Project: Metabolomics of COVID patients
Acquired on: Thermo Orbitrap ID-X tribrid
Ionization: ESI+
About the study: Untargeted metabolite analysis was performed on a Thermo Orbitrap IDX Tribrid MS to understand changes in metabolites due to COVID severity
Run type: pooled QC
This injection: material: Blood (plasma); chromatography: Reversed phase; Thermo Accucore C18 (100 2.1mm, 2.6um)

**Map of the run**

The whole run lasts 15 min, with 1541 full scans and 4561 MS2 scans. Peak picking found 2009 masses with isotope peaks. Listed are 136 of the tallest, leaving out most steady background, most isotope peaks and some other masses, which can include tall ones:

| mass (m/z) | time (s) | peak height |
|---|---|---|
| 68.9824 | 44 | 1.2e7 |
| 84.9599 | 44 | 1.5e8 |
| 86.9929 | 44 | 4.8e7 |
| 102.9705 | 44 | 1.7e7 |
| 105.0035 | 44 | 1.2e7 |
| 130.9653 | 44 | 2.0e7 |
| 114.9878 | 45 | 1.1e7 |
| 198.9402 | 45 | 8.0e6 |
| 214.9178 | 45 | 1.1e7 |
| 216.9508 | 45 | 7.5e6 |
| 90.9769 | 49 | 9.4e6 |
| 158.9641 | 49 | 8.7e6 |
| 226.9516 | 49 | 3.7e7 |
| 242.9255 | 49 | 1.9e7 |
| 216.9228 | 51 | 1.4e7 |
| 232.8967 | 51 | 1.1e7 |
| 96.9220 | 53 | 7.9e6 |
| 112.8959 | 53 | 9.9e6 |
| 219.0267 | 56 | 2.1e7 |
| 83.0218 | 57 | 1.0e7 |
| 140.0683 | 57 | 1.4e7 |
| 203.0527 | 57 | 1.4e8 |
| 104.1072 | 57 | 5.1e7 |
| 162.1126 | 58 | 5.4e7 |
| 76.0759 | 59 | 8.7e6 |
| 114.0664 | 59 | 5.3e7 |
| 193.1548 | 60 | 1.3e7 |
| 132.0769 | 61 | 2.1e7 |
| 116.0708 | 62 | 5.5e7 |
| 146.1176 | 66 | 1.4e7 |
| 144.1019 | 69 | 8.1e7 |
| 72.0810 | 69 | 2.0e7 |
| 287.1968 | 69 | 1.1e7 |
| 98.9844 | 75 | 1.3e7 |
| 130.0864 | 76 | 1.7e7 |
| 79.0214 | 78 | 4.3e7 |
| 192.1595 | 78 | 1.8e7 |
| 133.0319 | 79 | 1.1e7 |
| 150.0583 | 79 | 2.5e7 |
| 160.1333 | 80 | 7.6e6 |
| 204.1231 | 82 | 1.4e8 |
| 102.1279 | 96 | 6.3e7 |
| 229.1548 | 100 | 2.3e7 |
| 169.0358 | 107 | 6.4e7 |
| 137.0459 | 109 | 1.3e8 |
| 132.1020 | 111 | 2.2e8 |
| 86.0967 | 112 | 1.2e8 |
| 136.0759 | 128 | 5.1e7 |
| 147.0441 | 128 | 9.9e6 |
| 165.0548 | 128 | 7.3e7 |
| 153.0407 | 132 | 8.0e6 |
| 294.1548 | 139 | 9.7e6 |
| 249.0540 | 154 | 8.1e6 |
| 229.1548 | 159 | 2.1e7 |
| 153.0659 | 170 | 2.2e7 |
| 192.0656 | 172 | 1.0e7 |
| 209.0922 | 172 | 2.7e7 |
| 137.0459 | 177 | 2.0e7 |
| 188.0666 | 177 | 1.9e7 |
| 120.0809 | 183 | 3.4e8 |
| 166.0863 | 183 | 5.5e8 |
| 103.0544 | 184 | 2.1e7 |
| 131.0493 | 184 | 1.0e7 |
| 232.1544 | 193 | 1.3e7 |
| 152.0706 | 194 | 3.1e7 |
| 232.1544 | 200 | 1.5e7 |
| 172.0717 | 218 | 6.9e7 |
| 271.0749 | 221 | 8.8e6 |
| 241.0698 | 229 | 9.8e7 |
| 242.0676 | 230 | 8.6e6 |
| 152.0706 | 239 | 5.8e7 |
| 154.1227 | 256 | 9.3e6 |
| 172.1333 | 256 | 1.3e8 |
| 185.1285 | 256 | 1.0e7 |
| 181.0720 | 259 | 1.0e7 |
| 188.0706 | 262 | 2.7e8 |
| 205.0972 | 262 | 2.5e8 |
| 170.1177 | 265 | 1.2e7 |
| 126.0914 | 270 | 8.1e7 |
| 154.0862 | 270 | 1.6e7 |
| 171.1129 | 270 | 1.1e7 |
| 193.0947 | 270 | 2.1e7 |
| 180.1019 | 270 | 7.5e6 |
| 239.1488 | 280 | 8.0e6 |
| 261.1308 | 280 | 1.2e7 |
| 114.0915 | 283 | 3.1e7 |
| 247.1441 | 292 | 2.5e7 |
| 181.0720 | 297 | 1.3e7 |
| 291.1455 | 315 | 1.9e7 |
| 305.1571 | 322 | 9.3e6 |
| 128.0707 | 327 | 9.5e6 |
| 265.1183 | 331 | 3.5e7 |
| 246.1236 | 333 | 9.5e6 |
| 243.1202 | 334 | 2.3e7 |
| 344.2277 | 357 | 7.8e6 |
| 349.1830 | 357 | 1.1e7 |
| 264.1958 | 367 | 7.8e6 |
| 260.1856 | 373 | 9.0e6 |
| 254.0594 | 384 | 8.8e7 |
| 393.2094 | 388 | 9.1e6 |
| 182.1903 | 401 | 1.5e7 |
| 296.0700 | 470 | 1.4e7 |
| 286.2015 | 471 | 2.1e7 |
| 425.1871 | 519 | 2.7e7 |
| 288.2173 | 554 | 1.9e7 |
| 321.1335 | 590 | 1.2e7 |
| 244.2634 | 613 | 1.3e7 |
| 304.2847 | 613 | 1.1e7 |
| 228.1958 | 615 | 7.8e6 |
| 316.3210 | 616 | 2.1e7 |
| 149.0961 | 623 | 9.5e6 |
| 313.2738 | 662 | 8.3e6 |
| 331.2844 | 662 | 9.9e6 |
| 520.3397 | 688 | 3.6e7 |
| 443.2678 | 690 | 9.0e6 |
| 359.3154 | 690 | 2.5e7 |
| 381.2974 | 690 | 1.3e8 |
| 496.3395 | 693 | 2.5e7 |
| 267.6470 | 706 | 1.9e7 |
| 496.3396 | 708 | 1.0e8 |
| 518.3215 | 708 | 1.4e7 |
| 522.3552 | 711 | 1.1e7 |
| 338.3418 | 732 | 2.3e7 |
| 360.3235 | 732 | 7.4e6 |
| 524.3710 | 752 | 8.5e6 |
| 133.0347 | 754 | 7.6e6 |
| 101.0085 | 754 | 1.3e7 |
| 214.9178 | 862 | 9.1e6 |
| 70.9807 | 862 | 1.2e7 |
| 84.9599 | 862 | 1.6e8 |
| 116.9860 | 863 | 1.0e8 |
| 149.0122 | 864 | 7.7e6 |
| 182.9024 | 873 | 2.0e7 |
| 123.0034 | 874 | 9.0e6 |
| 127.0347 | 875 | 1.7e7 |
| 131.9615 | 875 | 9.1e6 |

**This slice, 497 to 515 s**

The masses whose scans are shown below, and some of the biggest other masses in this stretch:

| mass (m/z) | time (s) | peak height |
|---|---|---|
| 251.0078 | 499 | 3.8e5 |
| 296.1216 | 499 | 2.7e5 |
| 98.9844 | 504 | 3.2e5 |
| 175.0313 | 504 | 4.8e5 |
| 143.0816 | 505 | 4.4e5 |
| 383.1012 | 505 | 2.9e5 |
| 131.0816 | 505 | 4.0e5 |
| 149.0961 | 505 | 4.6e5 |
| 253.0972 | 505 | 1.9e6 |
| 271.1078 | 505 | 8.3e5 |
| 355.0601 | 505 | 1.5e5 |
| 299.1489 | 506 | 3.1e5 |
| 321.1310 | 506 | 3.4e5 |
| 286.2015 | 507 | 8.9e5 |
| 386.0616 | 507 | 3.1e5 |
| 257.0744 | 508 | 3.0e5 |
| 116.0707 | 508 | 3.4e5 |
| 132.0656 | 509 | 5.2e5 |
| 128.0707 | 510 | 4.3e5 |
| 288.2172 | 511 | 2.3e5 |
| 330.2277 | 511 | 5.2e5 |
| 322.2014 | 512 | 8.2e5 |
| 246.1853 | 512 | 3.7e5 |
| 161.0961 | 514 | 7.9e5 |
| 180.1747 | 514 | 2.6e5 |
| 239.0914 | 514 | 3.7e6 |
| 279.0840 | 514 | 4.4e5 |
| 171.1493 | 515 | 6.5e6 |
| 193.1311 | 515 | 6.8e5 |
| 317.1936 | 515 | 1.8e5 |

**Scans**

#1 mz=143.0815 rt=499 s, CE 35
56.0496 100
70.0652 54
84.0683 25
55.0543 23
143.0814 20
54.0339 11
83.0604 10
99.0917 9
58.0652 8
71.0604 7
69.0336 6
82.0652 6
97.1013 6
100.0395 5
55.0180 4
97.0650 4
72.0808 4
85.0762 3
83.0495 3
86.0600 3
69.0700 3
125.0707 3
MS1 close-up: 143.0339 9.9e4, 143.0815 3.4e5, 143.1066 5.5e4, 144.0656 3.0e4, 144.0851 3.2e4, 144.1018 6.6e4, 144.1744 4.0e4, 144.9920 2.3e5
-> Ion formula C6H11N2O2+; adduct and structure open.
Peak assignments: 54.0339 C3H4N+ (loss of C3H7NO2); 55.0180 C3H3O+ (loss of C3H8N2O); 55.0543 C4H7+ (loss of C2H4N2O2); 56.0496 C3H6N+ (loss of C3H5NO2); 58.0652 C3H8N+ (loss of C3H3NO2); 69.0336 C4H5O+ (loss of C2H6N2O); 70.0652 C4H8N+ (loss of C2H3NO2); 71.0604 C3H7N2+ (loss of C3H4O2); 82.0652 C5H8N+ (loss of CH3NO2); 83.0604 C4H7N2+ (loss of C2H4O2); 99.0917 C5H11N2+ (loss of CO2); 100.0395 C4H6NO2+ (loss of C2H5N); 143.0814 C6H11N2O2+ (precursor)

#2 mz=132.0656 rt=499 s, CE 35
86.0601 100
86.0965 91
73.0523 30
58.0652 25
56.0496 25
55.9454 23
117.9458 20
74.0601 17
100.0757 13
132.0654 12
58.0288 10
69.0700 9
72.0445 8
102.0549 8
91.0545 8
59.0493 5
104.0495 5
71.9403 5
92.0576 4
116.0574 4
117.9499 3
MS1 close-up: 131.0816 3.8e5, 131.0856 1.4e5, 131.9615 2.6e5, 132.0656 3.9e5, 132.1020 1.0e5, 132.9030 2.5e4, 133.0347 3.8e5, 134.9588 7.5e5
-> Ion formula C5H10NO3+; adduct and structure open. May be an in-source fragment.
Peak assignments: 56.0496 C3H6N+ (loss of C2H4O3); 58.0288 C2H4NO+ (loss of C3H6O2); 58.0652 C3H8N+ (loss of C2H2O3); 59.0493 C3H7O+ (loss of C2H3NO2); 72.0445 C3H6NO+ (loss of C2H4O2); 74.0601 C3H8NO+ (loss of C2H2O2); 86.0601 C4H8NO+ (loss of CH2O2); 102.0549 C4H8NO2+ (loss of CH2O); 132.0654 C5H10NO3+ (precursor)

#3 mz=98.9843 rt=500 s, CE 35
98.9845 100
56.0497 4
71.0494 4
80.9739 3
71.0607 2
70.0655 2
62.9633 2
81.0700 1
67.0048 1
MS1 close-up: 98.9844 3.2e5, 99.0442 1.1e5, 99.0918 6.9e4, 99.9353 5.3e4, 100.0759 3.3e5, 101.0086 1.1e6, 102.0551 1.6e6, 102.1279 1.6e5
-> Neutral losses: H2O to 80.9739, 2 H2O to 62.9633.

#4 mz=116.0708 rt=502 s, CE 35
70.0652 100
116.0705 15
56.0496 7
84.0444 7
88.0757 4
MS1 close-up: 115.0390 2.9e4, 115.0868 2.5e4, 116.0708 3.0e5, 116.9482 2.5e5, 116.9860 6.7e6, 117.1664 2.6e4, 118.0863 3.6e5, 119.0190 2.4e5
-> Likely Proline, O=C(O)C1CCCN1 (C5H9NO2, [M+H]+). Class: Carboxylic acids and derivatives.
Peak assignments: 56.0496 C3H6N+ (loss of C2H4O2); 70.0652 C4H8N+ pyrrolinium (proline/pyrrolidine immonium); 84.0444 C4H6NO+ (loss of CH4O); 116.0705 C5H10NO2+ (precursor)
Structure candidates for C5H9NO2 [M+H]+, most likely first: Proline, O=C(O)C1CCCN1: 0.71; other: 0.29

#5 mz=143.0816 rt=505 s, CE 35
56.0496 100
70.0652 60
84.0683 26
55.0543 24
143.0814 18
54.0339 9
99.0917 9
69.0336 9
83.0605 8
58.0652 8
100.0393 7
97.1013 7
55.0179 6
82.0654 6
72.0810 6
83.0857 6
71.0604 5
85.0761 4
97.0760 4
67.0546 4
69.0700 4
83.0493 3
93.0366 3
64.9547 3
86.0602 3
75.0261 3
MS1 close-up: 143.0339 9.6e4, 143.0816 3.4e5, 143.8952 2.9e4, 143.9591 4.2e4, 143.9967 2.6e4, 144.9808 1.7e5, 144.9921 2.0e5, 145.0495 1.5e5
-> Ion formula C6H11N2O2+; adduct and structure open.
Peak assignments: 54.0339 C3H4N+ (loss of C3H7NO2); 55.0179 C3H3O+ (loss of C3H8N2O); 55.0543 C4H7+ (loss of C2H4N2O2); 56.0496 C3H6N+ (loss of C3H5NO2); 58.0652 C3H8N+ (loss of C3H3NO2); 67.0546 C5H7+ (loss of CH4N2O2); 69.0336 C4H5O+ (loss of C2H6N2O); 70.0652 C4H8N+ (loss of C2H3NO2); 71.0604 C3H7N2+ (loss of C3H4O2); 72.0810 C4H10N+ (loss of C2HNO2); 82.0654 C5H8N+ (loss of CH3NO2); 83.0605 C4H7N2+ (loss of C2H4O2); 85.0761 C4H9N2+ (loss of C2H2O2); 97.0760 C5H9N2+ (loss of CH2O2); 99.0917 C5H11N2+ (loss of CO2); 100.0393 C4H6NO2+ (loss of C2H5N); 143.0814 C6H11N2O2+ (precursor)

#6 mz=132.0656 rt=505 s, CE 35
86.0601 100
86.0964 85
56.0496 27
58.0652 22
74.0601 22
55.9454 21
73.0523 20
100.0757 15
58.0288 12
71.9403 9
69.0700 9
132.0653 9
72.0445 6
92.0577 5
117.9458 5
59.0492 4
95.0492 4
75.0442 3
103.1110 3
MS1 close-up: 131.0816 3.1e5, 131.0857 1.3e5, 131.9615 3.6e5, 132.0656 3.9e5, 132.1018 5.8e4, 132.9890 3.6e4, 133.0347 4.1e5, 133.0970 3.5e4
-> Ion formula C5H10NO3+; adduct and structure open. May be an in-source fragment.
Peak assignments: 56.0496 C3H6N+ (loss of C2H4O3); 58.0288 C2H4NO+ (loss of C3H6O2); 58.0652 C3H8N+ (loss of C2H2O3); 59.0492 C3H7O+ (loss of C2H3NO2); 72.0445 C3H6NO+ (loss of C2H4O2); 74.0601 C3H8NO+ (loss of C2H2O2); 86.0601 C4H8NO+ (loss of CH2O2); 132.0653 C5H10NO3+ (precursor)

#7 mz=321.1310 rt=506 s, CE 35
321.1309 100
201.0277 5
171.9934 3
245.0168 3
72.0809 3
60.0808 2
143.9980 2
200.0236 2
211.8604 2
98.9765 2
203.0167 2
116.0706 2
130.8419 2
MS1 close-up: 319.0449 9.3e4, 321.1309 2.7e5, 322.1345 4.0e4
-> Ion formula C15H22NaO6+; adduct and structure open. Another ion of the same compound would help confirm this.

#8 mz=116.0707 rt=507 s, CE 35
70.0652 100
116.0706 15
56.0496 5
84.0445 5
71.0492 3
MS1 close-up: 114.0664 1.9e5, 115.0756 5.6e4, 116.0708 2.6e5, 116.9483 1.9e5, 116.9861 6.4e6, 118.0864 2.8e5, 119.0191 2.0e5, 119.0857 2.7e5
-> Ion formula C5H10NO2+; adduct and structure open. Class: Carboxylic acids and derivatives.
Peak assignments: 56.0496 C3H6N+ (loss of C2H4O2); 70.0652 C4H8N+ (loss of CH2O2); 84.0445 C4H6NO+ (loss of CH4O); 116.0706 C5H10NO2+ (precursor)

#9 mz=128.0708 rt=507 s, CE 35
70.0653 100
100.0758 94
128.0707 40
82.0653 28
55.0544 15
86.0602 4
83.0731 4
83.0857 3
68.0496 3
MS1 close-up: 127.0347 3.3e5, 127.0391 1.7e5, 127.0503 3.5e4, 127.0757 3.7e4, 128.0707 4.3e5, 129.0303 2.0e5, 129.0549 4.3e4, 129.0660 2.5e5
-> Ion formula C6H10NO2+; adduct and structure open.
Peak assignments: 55.0544 C4H7+ (loss of C2H3NO2); 70.0653 C4H8N+ (loss of C2H2O2); 82.0653 C5H8N+ (loss of CH2O2); 86.0602 C4H8NO+ (loss of C2H2O); 100.0758 C5H10NO+ (loss of CO); 128.0707 C6H10NO2+ (precursor)
Structure candidates for C6H9NO2 [M+H]+, most likely first: 5,6,7,7a-tetrahydro-3H-pyrrolo[1,2-c][1,3]oxazol-1-one, O=C1OCN2CCCC12: 0.21; other: 0.79

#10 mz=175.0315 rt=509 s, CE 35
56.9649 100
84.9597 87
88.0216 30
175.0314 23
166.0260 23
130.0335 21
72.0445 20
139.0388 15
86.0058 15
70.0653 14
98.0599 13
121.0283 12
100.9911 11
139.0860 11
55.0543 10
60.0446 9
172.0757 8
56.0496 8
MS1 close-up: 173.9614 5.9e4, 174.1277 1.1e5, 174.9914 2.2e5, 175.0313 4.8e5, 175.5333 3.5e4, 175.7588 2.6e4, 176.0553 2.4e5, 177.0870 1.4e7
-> By mass alone: 98.0599 C5H8NO+.

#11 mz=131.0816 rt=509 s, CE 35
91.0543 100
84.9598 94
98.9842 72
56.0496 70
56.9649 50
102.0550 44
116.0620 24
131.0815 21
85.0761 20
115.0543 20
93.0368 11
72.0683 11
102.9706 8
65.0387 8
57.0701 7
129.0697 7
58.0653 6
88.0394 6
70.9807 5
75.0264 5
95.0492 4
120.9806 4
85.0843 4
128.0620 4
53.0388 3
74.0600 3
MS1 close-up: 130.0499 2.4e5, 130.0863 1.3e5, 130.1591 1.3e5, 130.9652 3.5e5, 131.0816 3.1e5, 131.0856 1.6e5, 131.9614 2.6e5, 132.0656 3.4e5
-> Likely formula C5H10N2O2 ([M+H]+, ion C5H11N2O2+). Much of the strong signal is not assigned to this ion. The spectrum may be mixed.

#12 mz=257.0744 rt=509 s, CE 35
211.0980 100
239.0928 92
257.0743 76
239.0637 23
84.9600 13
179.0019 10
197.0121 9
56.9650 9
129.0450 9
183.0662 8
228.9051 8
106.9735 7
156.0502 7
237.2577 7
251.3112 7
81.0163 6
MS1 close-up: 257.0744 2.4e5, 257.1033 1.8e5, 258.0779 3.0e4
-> Ion formula C8H14N2NaO6+; adduct and structure open. Another ion of the same compound would help confirm this. Much of the strong signal is not assigned to this ion.

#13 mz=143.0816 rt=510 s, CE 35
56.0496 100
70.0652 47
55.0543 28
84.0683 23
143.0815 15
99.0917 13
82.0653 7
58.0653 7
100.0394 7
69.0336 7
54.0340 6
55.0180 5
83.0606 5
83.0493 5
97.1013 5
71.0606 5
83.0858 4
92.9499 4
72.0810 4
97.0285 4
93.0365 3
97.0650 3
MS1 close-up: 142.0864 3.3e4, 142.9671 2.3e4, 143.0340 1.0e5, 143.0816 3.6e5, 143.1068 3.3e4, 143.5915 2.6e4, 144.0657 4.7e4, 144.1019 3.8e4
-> Tentatively 1,5,6,7,8,8a-hexahydro-[1,3]oxazolo[3,4-a]pyrazin-3-one, O=C1OCC2CNCCN12 or a related isomer (C6H10N2O2, [M+H]+).
Peak assignments: 54.0340 C3H4N+ (loss of C3H7NO2); 55.0180 C3H3O+ (loss of C3H8N2O); 55.0543 C4H7+ (loss of C2H4N2O2); 56.0496 C3H6N+ (loss of C3H5NO2); 58.0653 C3H8N+ (loss of C3H3NO2); 69.0336 C4H5O+ (loss of C2H6N2O); 70.0652 C4H8N+ (loss of C2H3NO2); 71.0606 C3H7N2+ (loss of C3H4O2); 82.0653 C5H8N+ (loss of CH3NO2); 83.0493 C5H7O+ (loss of CH4N2O); 83.0606 C4H7N2+ (loss of C2H4O2); 99.0917 C5H11N2+ (loss of CO2); 100.0394 C4H6NO2+ (loss of C2H5N); 143.0815 C6H11N2O2+ (precursor)
Structure candidates for C6H10N2O2 [M+H]+, most likely first: 1,5,6,7,8,8a-hexahydro-[1,3]oxazolo[3,4-a]pyrazin-3-one, O=C1OCC2CNCCN12: 0.21; other: 0.79

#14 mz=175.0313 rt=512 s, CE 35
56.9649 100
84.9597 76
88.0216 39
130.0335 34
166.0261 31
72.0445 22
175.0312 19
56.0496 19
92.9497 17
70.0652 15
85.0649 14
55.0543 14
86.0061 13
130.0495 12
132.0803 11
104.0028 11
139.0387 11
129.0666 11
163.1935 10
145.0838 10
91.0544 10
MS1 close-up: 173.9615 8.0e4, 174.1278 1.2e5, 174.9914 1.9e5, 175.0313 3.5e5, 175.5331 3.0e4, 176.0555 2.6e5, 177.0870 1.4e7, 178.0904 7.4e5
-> By mass alone: 130.0495 C5H8NO3+.

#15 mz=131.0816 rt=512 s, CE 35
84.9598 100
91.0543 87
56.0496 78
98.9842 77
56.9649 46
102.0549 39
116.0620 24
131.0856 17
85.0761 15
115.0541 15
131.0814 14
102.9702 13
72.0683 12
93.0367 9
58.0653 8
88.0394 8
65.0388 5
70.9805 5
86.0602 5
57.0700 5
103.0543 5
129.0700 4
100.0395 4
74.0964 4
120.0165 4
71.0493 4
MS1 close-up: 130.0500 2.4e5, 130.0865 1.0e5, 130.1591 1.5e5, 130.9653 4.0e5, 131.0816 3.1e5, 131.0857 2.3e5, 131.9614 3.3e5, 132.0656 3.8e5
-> Likely formula C5H10N2O2 ([M+H]+, ion C5H11N2O2+). Much of the strong signal is not assigned to this ion. The spectrum may be mixed.

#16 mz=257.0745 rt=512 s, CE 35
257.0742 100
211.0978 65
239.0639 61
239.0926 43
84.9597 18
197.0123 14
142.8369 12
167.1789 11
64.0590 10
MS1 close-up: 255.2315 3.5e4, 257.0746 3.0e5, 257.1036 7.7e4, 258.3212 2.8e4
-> Ion formula C8H14N2NaO6+; adduct and structure open. Another ion of the same compound would help confirm this.

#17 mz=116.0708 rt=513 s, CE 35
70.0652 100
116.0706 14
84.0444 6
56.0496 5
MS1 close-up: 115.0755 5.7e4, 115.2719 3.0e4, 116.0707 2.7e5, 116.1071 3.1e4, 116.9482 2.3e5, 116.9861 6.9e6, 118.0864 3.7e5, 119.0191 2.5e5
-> Likely Proline, O=C(O)C1CCCN1 (C5H9NO2, [M+H]+). Class: Carboxylic acids and derivatives.
Peak assignments: 56.0496 C3H6N+ (loss of C2H4O2); 70.0652 C4H8N+ pyrrolinium (proline/pyrrolidine immonium); 84.0444 C4H6NO+ (loss of CH4O); 116.0706 C5H10NO2+ (precursor)
Structure candidates for C5H9NO2 [M+H]+, most likely first: Proline, O=C(O)C1CCCN1: 0.71; other: 0.29

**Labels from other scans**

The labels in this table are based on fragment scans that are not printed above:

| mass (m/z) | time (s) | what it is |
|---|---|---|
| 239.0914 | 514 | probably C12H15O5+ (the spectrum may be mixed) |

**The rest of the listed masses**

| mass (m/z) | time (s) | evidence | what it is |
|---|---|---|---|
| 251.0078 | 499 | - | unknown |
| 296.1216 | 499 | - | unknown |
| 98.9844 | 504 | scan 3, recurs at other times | unknown (perhaps background, or a peak's tail) |
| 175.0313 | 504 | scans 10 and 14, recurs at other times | unknown (perhaps background, or a peak's tail) |
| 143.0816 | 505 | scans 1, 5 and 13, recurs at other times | tentatively 1,5,6,7,8,8a-hexahydro-[1,3]oxazolo[3,4-a]pyrazin-3-one or an isomer, C6H10N2O2 [M+H]+ (perhaps background, or a peak's tail) |
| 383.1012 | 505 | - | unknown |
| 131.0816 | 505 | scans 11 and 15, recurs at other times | probably C5H10N2O2 [M+H]+ (the spectrum may be mixed) (perhaps background, or a peak's tail) |
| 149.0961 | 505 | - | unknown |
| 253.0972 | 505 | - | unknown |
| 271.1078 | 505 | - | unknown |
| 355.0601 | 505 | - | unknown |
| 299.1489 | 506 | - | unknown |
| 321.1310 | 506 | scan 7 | probably C15H22NaO6+ |
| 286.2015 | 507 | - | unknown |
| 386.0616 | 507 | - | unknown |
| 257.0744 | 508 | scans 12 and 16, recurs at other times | probably C8H14N2NaO6+ (the spectrum may be mixed) (perhaps background, or a peak's tail) |
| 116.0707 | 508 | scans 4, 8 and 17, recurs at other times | likely Proline, C5H9NO2 [M+H]+ (perhaps background, or a peak's tail) |
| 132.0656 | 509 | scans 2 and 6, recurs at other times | C5H10NO3+ (perhaps background, or a peak's tail) |
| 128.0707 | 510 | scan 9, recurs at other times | C6H10NO2+ (perhaps background, or a peak's tail) |
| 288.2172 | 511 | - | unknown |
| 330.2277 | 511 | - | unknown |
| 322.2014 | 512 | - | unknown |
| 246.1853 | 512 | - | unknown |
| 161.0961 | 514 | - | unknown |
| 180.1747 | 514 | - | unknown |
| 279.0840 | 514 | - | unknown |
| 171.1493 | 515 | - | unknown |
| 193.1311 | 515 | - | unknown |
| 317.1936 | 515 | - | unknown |